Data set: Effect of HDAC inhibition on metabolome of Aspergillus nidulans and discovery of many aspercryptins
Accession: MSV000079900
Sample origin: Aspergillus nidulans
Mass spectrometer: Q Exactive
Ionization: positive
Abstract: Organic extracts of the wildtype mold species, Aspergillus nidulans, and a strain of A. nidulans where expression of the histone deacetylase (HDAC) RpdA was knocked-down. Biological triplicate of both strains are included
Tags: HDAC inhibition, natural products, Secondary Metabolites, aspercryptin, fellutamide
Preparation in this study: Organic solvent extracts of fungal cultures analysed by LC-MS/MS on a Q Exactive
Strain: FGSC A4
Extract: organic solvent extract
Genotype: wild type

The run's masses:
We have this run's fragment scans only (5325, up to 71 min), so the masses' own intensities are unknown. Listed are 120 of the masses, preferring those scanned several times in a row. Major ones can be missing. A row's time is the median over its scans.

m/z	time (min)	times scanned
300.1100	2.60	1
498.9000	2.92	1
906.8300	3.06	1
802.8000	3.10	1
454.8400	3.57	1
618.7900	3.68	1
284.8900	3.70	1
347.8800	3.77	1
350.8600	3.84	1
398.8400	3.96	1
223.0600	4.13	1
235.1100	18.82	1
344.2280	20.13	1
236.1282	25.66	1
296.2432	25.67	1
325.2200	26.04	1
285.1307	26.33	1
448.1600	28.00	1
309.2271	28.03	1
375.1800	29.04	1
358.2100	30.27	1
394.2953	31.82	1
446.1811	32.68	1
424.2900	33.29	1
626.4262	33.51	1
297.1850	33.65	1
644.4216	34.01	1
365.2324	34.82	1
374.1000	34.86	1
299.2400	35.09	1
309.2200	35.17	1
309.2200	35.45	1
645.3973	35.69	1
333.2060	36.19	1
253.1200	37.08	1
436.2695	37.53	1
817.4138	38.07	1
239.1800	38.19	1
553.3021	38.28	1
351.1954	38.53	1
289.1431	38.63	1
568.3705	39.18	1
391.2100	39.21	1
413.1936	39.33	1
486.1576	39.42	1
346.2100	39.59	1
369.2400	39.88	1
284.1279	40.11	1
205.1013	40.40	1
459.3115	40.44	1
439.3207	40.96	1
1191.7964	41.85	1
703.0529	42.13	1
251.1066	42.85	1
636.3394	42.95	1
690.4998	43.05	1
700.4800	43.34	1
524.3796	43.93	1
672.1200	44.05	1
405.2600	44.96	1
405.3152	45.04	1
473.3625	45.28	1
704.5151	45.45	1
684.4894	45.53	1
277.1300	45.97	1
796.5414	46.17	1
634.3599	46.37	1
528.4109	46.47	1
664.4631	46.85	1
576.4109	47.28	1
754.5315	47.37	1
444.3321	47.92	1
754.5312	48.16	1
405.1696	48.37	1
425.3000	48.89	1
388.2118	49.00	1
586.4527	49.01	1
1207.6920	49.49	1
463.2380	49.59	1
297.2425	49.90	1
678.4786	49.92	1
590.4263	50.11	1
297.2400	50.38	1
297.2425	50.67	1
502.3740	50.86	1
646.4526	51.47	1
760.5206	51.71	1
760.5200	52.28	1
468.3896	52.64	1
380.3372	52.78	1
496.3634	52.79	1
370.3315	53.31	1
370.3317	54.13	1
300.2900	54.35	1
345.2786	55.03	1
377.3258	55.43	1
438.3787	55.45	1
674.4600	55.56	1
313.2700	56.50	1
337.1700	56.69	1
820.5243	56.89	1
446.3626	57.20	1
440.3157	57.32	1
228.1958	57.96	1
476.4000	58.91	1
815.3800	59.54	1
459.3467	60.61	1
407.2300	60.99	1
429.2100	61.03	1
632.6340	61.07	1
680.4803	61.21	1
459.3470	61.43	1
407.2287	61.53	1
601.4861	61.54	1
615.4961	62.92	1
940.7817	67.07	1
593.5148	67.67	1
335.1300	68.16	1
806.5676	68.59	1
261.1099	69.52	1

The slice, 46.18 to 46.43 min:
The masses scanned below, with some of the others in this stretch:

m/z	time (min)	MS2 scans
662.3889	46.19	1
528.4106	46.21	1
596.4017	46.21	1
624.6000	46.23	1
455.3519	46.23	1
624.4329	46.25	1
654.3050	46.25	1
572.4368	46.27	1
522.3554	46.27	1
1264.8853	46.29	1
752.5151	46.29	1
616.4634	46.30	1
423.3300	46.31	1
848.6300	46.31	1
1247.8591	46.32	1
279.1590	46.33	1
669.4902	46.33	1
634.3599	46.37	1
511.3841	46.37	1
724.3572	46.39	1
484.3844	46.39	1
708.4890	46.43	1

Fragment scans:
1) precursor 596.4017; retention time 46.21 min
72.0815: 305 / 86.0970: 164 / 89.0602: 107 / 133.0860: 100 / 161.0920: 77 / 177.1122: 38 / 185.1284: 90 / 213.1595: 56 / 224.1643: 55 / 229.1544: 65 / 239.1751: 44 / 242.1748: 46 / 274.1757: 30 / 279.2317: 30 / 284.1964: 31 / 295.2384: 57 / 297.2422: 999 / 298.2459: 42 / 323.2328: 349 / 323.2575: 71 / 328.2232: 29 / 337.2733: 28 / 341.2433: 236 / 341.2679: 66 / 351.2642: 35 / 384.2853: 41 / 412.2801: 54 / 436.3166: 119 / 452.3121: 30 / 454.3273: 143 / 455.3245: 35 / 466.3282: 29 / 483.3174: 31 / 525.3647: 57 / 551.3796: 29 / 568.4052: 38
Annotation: Likely formula C30H53N5O7 ([M+H]+, ion C30H54N5O7+). Likely class: Peptidomimetics.
Annotated peaks:
  525.3647: C27H49N4O6+ loss of C3H5NO
  454.3273: C24H44N3O5+
  436.3166: C24H42N3O4+
  384.2853: C20H38N3O4+
  295.2384: C17H31N2O2+
  229.1544: C11H21N2O3+
  224.1643: C13H22NO2+
  213.1595: C11H21N2O2+
  185.1284: C9H17N2O2+
  161.0920: C6H13N2O3+
  86.0970: C5H12N+
  72.0815: C4H10N+

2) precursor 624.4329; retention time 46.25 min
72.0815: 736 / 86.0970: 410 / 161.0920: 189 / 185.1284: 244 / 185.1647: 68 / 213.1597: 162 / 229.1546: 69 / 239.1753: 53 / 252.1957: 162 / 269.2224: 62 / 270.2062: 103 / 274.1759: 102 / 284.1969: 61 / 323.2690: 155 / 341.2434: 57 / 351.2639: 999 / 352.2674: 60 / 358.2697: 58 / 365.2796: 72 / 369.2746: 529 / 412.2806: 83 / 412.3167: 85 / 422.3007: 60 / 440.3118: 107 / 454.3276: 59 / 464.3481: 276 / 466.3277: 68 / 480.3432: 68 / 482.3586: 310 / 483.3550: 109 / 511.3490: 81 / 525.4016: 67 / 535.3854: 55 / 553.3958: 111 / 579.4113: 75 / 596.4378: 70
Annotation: Composition C32H58N5O7+; not identified further.
Annotated peaks:
  596.4378: C31H58N5O6+ loss of CO
  579.4113: C31H55N4O6+ loss of CH3NO
  553.3958: C29H53N4O6+ loss of C3H5NO
  535.3854: C29H51N4O5+ loss of C3H7NO2
  525.4016: C28H53N4O5+ loss of C4H5NO2
  511.3490: C26H47N4O6+
  483.3550: C25H47N4O5+
  482.3586: C26H48N3O5+
  480.3432: C26H46N3O5+
  466.3277: C25H44N3O5+
  464.3481: C26H46N3O4+
  454.3276: C24H44N3O5+
  440.3118: C23H42N3O5+
  412.3167: C22H42N3O4+
  412.2806: C21H38N3O5+
  358.2697: C18H36N3O4+
  284.1969: C14H26N3O3+
  274.1759: C12H24N3O4+
  269.2224: C15H29N2O2+
  252.1957: C15H26NO2+
  239.1753: C13H23N2O2+
  229.1546: C11H21N2O3+
  213.1597: C11H21N2O2+
  185.1647: C10H21N2O+
  185.1284: C9H17N2O2+
  161.0920: C6H13N2O3+
  86.0970: C5H12N+
  72.0815: C4H10N+

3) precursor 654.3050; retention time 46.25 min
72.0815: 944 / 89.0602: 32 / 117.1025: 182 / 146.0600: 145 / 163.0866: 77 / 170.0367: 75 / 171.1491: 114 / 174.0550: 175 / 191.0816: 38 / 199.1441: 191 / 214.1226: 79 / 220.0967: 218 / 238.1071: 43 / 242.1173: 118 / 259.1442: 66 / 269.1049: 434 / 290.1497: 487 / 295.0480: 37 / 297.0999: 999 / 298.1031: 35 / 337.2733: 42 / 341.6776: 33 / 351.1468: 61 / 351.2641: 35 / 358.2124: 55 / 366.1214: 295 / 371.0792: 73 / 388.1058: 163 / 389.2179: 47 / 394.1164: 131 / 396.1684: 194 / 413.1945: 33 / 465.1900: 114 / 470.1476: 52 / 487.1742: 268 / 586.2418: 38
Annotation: Ion formula probably C34H45ClN5O6+.
Annotated peaks:
  487.1742: C24H28ClN4O5+
  470.1476: C24H25ClN3O5+
  465.1900: C22H30ClN4O5+
  389.2179: C14H34ClN4O6+
  388.1058: C19H19ClN3O4+
  290.1497: C15H20N3O3+
  259.1442: C15H19N2O2+
  214.1226: C14H16NO+
  199.1441: C10H19N2O2+
  171.1491: C9H19N2O+
  170.0367: C8H9ClNO+
  163.0866: C9H11N2O+
  146.0600: C9H8NO+
  117.1025: C5H13N2O+
  72.0815: C4H10N+

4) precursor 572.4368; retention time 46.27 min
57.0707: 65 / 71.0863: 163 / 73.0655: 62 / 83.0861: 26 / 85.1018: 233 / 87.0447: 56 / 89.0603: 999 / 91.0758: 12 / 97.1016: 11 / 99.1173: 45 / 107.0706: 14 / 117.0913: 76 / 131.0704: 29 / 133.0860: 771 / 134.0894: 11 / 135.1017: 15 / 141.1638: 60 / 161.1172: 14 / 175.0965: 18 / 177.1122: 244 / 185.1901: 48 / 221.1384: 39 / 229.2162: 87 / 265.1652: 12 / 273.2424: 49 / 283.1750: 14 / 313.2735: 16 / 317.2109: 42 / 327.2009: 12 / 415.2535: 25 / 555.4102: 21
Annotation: Tentatively CCCCCCCCCCOCCOCCOCCOCCOCCOCCOCCOCCOCCO or a related isomer (C28H58O10, [M+NH4]+).
Annotated peaks:
  273.2424: C16H33O3+
  229.2162: C14H29O2+
  185.1901: C12H25O+
  177.1122: C8H17O4+
  141.1638: C10H21+
  133.0860: C6H13O3+
  117.0913: C6H13O2+
  99.1173: C7H15+
  89.0603: C4H9O2+
  87.0447: C4H7O2+
  85.1018: C6H13+
  73.0655: C4H9O+
  71.0863: C5H11+
  57.0707: C4H9+

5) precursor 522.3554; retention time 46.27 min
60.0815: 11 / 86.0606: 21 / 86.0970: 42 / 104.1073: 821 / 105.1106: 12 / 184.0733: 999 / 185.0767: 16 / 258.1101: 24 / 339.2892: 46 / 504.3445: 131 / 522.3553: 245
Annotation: Fragments are those of a lysophosphatidylcholine. Mass fits LPC 18:1, C26H52NO7P, as [M+H]+. The chain is known only by its carbons and double bonds.
Annotated peaks:
  522.3553: C26H53NO7P+ (precursor)
  504.3445: C26H51NO6P+ loss of H2O
  339.2892: C21H39O3+
  184.0733: C5H15NO4P+
  104.1073: C5H14NO+
  86.0970: C5H12N+

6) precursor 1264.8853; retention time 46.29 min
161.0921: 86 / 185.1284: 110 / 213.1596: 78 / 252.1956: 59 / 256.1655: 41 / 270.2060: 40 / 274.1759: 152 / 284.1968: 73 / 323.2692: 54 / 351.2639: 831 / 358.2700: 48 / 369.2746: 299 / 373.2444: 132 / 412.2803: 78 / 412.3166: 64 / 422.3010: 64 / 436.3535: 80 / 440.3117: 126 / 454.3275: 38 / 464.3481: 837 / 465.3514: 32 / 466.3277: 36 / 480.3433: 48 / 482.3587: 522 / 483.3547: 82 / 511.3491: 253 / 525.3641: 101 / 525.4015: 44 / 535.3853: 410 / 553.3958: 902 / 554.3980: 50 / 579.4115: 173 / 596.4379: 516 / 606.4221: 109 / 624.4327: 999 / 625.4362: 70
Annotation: Composition C64H118N11O14+; not identified further. This ion alone may not settle the call.
Annotated peaks:
  284.1968: C14H26N3O3+
  256.1655: C12H22N3O3+
  252.1956: C15H26NO2+
  213.1596: C11H21N2O2+
  185.1284: C9H17N2O2+
  161.0921: C6H13N2O3+

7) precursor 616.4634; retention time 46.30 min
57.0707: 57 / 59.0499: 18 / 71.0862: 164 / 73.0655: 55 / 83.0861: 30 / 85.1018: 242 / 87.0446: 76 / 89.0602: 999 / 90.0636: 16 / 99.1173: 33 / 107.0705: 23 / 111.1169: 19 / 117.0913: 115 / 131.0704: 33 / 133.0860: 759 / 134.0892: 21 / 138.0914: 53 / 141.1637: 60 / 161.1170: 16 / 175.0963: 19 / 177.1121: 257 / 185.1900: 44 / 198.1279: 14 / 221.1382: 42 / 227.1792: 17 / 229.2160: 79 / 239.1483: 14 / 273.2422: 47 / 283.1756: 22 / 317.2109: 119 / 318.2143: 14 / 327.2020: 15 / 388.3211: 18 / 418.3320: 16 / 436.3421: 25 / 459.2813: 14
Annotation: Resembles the [M+NH4]+ spectrum of Polidocanol (CCCCCCCCCCCCOCCOCCOCCOCCOCCOCCOCCOCCOCCO, m/z 600.4681); the precursor differs by +O. Likely C30H62O11, observed as [M+NH4]+. Suggests an extra oxygen (hydroxylated or oxidized form). The formula is firmer than the structure.
Annotated peaks:
  327.2020: C14H31O8+
  283.1756: C12H27O7+
  273.2422: C16H33O3+
  229.2160: C14H29O2+
  221.1382: C10H21O5+
  185.1900: C12H25O+
  177.1121: C8H17O4+
  175.0963: C8H15O4+
  161.1170: C8H17O3+
  133.0860: C6H13O3+
  131.0704: C6H11O3+
  117.0913: C6H13O2+
  111.1169: C8H15+
  107.0705: C4H11O3+
  99.1173: C7H15+
  89.0602: C4H9O2+
  87.0446: C4H7O2+
  85.1018: C6H13+
  83.0861: C6H11+
  73.0655: C4H9O+
  71.0862: C5H11+
  57.0707: C4H9+

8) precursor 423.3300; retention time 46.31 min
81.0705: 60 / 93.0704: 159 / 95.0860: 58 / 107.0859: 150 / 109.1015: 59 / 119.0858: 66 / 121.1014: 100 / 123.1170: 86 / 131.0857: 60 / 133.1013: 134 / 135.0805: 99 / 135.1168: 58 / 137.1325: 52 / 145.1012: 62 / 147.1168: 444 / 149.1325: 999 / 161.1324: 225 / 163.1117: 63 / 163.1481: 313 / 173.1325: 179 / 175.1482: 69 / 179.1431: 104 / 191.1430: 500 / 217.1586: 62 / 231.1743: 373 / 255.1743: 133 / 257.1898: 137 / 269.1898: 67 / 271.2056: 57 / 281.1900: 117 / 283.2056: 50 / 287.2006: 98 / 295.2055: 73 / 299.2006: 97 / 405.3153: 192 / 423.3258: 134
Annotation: Low-mass fragments fit 173.1325 C13H17+, 163.1481 C12H19+, 161.1324 C12H17+, 149.1325 C11H17+, 147.1168 C11H15+, 145.1012 C11H13+, 137.1325 C10H17+, 135.1168 C10H15+, 135.0805 C9H11O+, 133.1013 C10H13+, 131.0857 C10H11+, 123.1170 C9H15+, 121.1014 C9H13+, 119.0858 C9H11+, 109.1015 C8H13+, 107.0859 C8H11+, 95.0860 C7H11+, 93.0704 C7H9+, 81.0705 C6H9+. Formula: undetermined. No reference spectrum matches.

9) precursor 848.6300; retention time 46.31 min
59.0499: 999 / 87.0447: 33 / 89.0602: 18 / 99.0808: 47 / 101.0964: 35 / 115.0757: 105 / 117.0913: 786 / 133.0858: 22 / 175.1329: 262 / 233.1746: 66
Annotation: Likely CC(O)COC(C)COC(C)COC(C)COC(C)COC(C)COC(C)COC(C)COC(C)COC(C)COC(C)COC(C)COC(C)COC(C)CO (C42H86O15, [M+NH4]+).
Annotated peaks:
  233.1746: C12H25O4+
  175.1329: C9H19O3+
  117.0913: C6H13O2+
  115.0757: C6H11O2+
  99.0808: C6H11O+
  59.0499: C3H7O+
Structure candidates for C42H86O15 [M+NH4]+, most likely first:
  CC(O)COC(C)COC(C)COC(C)COC(C)COC(C)COC(C)COC(C)COC(C)COC(C)COC(C)COC(C)COC(C)COC(C)CO (0.80)
  something else (0.20)

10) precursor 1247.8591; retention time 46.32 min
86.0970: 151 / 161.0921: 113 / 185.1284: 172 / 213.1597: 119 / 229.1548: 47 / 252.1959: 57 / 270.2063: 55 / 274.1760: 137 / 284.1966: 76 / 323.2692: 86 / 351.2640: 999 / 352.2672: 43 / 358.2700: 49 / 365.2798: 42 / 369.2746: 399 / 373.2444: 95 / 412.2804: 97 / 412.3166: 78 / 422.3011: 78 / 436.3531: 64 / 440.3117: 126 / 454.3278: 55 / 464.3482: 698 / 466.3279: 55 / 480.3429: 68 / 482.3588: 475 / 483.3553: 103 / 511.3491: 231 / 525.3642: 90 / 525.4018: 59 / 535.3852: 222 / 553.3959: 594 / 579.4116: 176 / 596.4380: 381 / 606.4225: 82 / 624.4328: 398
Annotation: Composition C64H115N10O14+; not identified further.
Annotated peaks:
  270.2063: C15H28NO3+
  252.1959: C15H26NO2+
  229.1548: C11H21N2O3+
  213.1597: C11H21N2O2+
  185.1284: C9H17N2O2+
  161.0921: C6H13N2O3+
  86.0970: C5H12N+
Structure candidates for C32H57N5O7 [2M+H]+, most likely first:
  emericellamide F, CCCCCCCCC(C)C1CC(=O)NCC(=O)NC(C(C)C)C(=O)NC(CC(C)C)C(=O)NC(C)C(=O)NC(C)C(=O)O1 (0.14)
  emericellamide E, CCCCCCCCCC1OC(=O)C(C)NC(=O)C(C)NC(=O)C(CC(C)C)NC(=O)C(C(C)C)NC(=O)CNC(=O)C1C (0.03)
  something else (0.83)

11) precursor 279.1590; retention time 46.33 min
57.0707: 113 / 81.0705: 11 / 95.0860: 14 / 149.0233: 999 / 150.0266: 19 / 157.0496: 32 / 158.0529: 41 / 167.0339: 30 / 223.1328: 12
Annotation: Likely formula C16H22O4 ([M+H]+, ion C16H23O4+).
Annotated peaks:
  149.0233: C8H5O3+
  57.0707: C4H9+

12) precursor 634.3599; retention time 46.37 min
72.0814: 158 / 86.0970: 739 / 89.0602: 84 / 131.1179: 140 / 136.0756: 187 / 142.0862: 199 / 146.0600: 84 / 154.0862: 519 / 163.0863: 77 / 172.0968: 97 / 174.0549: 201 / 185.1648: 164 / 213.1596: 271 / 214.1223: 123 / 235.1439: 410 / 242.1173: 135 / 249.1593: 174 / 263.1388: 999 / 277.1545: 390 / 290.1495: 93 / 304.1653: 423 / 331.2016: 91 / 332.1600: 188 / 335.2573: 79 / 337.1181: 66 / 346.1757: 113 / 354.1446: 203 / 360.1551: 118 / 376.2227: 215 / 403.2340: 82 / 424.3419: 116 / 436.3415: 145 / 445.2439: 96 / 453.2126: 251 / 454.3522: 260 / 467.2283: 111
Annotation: Likely formula C35H47N5O6 ([M+H]+, ion C35H48N5O6+). This scan alone may not settle the call.
Annotated peaks:
  403.2340: C21H31N4O4+
  360.1551: C18H22N3O5+
  354.1446: C19H20N3O4+
  331.2016: C19H27N2O3+
  277.1545: C15H21N2O3+
  249.1593: C12H19N5O+•
  235.1439: C13H19N2O2+
  214.1223: C14H16NO+
  213.1596: C11H21N2O2+
  185.1648: C10H21N2O+
  174.0549: C10H8NO2+
  172.0968: C8H14NO3+
  163.0863: C9H11N2O+
  154.0862: C8H12NO2+
  146.0600: C9H8NO+
  142.0862: C7H12NO2+
  136.0756: C8H10NO+
  131.1179: C6H15N2O+
  86.0970: C5H12N+
  72.0814: C4H10N+

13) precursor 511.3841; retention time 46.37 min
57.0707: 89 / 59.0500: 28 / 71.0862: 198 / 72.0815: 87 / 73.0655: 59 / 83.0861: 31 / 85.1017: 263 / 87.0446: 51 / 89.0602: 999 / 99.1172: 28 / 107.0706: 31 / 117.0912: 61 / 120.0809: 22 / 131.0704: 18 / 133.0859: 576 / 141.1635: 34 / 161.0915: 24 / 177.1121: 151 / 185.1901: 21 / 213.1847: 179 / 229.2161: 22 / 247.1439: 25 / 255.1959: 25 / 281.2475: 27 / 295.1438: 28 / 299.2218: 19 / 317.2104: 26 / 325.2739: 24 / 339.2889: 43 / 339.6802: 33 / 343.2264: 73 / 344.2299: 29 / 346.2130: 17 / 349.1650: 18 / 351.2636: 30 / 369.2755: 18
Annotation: Tentatively CCCCCCCCCCOCCOCCOCCOCCOCCOCCOCCOCCO or a related isomer (C26H54O9, [M+H]+).
Annotated peaks:
  213.1847: C13H25O2+
  177.1121: C8H17O4+
  133.0859: C6H13O3+
  117.0912: C6H13O2+
  89.0602: C4H9O2+
  87.0446: C4H7O2+
  85.1017: C6H13+
  73.0655: C4H9O+
  71.0862: C5H11+
  57.0707: C4H9+
Structure candidates for C26H54O9 [M+H]+, most likely first:
  CCCCCCCCCCOCCOCCOCCOCCOCCOCCOCCOCCO (0.26)
  something else (0.74)

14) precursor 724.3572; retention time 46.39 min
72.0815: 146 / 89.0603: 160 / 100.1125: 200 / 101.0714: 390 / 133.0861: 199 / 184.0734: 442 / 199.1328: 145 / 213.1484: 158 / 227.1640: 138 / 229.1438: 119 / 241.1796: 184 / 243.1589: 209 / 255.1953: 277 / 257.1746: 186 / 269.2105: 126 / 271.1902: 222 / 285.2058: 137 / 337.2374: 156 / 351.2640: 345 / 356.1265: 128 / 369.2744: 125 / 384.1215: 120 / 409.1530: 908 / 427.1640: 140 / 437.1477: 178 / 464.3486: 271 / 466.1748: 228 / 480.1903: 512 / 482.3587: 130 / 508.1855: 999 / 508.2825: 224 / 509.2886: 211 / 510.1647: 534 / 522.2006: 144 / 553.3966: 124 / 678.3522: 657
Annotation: Precursor loses CH2O2 to 678.3522. Low-mass fragments fit 133.0861 C6H13O3+, 101.0714 C4H9N2O+, 100.1125 C6H14N+, 89.0603 C4H9O2+, 72.0815 C4H10N+. Commonly read as 133.0861 (polyethylene glycol unit), 89.0603 (polyethylene glycol unit), though other structures fit. Formula: undetermined. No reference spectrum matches.

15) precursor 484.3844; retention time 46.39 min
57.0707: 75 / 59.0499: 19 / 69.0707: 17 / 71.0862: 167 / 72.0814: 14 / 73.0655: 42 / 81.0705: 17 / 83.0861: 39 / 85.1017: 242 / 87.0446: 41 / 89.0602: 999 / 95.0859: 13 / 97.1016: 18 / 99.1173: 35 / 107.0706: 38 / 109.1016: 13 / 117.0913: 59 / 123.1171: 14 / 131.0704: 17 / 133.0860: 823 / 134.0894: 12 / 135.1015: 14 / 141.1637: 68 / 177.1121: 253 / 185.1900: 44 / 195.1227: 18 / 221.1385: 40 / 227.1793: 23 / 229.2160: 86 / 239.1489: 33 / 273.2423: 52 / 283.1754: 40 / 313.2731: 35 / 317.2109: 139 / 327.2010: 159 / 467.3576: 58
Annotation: Tentatively CCCCCCCCCCOCCOCCOCCOCCOCCOCCOCCO or a related isomer (C24H50O8, [M+NH4]+).
Annotated peaks:
  467.3576: C24H51O8+ loss of NH3
  283.1754: C12H27O7+
  229.2160: C14H29O2+
  221.1385: C10H21O5+
  185.1900: C12H25O+
  177.1121: C8H17O4+
  141.1637: C10H21+
  133.0860: C6H13O3+
  117.0913: C6H13O2+
  89.0602: C4H9O2+
  87.0446: C4H7O2+
  85.1017: C6H13+
  73.0655: C4H9O+
  71.0862: C5H11+
  57.0707: C4H9+

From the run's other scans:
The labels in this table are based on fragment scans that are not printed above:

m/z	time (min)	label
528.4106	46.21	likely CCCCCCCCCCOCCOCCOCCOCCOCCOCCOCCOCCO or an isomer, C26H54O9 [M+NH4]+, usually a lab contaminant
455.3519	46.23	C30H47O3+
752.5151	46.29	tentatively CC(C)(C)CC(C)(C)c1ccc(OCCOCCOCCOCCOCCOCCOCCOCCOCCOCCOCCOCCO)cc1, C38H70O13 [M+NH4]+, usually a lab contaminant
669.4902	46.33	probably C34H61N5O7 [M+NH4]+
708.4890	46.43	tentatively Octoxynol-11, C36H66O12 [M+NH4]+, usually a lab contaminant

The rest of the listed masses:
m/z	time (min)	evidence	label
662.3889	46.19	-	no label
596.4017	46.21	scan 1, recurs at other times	probably C30H53N5O7 [M+H]+ (perhaps background, or a peak's tail)
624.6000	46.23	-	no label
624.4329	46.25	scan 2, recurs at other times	C32H58N5O7+ (perhaps background, or a peak's tail)
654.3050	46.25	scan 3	tentatively C34H45ClN5O6+
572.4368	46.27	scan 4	tentatively CCCCCCCCCCOCCOCCOCCOCCOCCOCCOCCOCCOCCO or an isomer, C28H58O10 [M+NH4]+, usually a lab contaminant
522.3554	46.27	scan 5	LPC 18:1, C26H52NO7P [M+H]+
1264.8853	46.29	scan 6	probably C64H118N11O14+
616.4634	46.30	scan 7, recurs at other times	probably C30H62O11 [M+NH4]+ (perhaps background, or a peak's tail)
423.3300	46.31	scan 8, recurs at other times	no label (perhaps background, or a peak's tail)
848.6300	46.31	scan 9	likely CC(O)COC(C)COC(C)COC(C)COC(C)COC(C)COC(C)COC(C)COC(C)COC(C)COC(C)COC(C)COC(C)COC(C)CO, C42H86O15 [M+NH4]+, usually a lab contaminant
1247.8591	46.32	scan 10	C64H115N10O14+
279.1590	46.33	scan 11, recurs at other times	probably C16H22O4 [M+H]+ (perhaps background, or a peak's tail)
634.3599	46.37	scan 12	probably C35H47N5O6 [M+H]+
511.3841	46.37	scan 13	tentatively CCCCCCCCCCOCCOCCOCCOCCOCCOCCOCCOCCO or an isomer, C26H54O9 [M+H]+, usually a lab contaminant
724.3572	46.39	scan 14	no label
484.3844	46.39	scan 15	tentatively CCCCCCCCCCOCCOCCOCCOCCOCCOCCOCCO or an isomer, C24H50O8 [M+NH4]+, usually a lab contaminant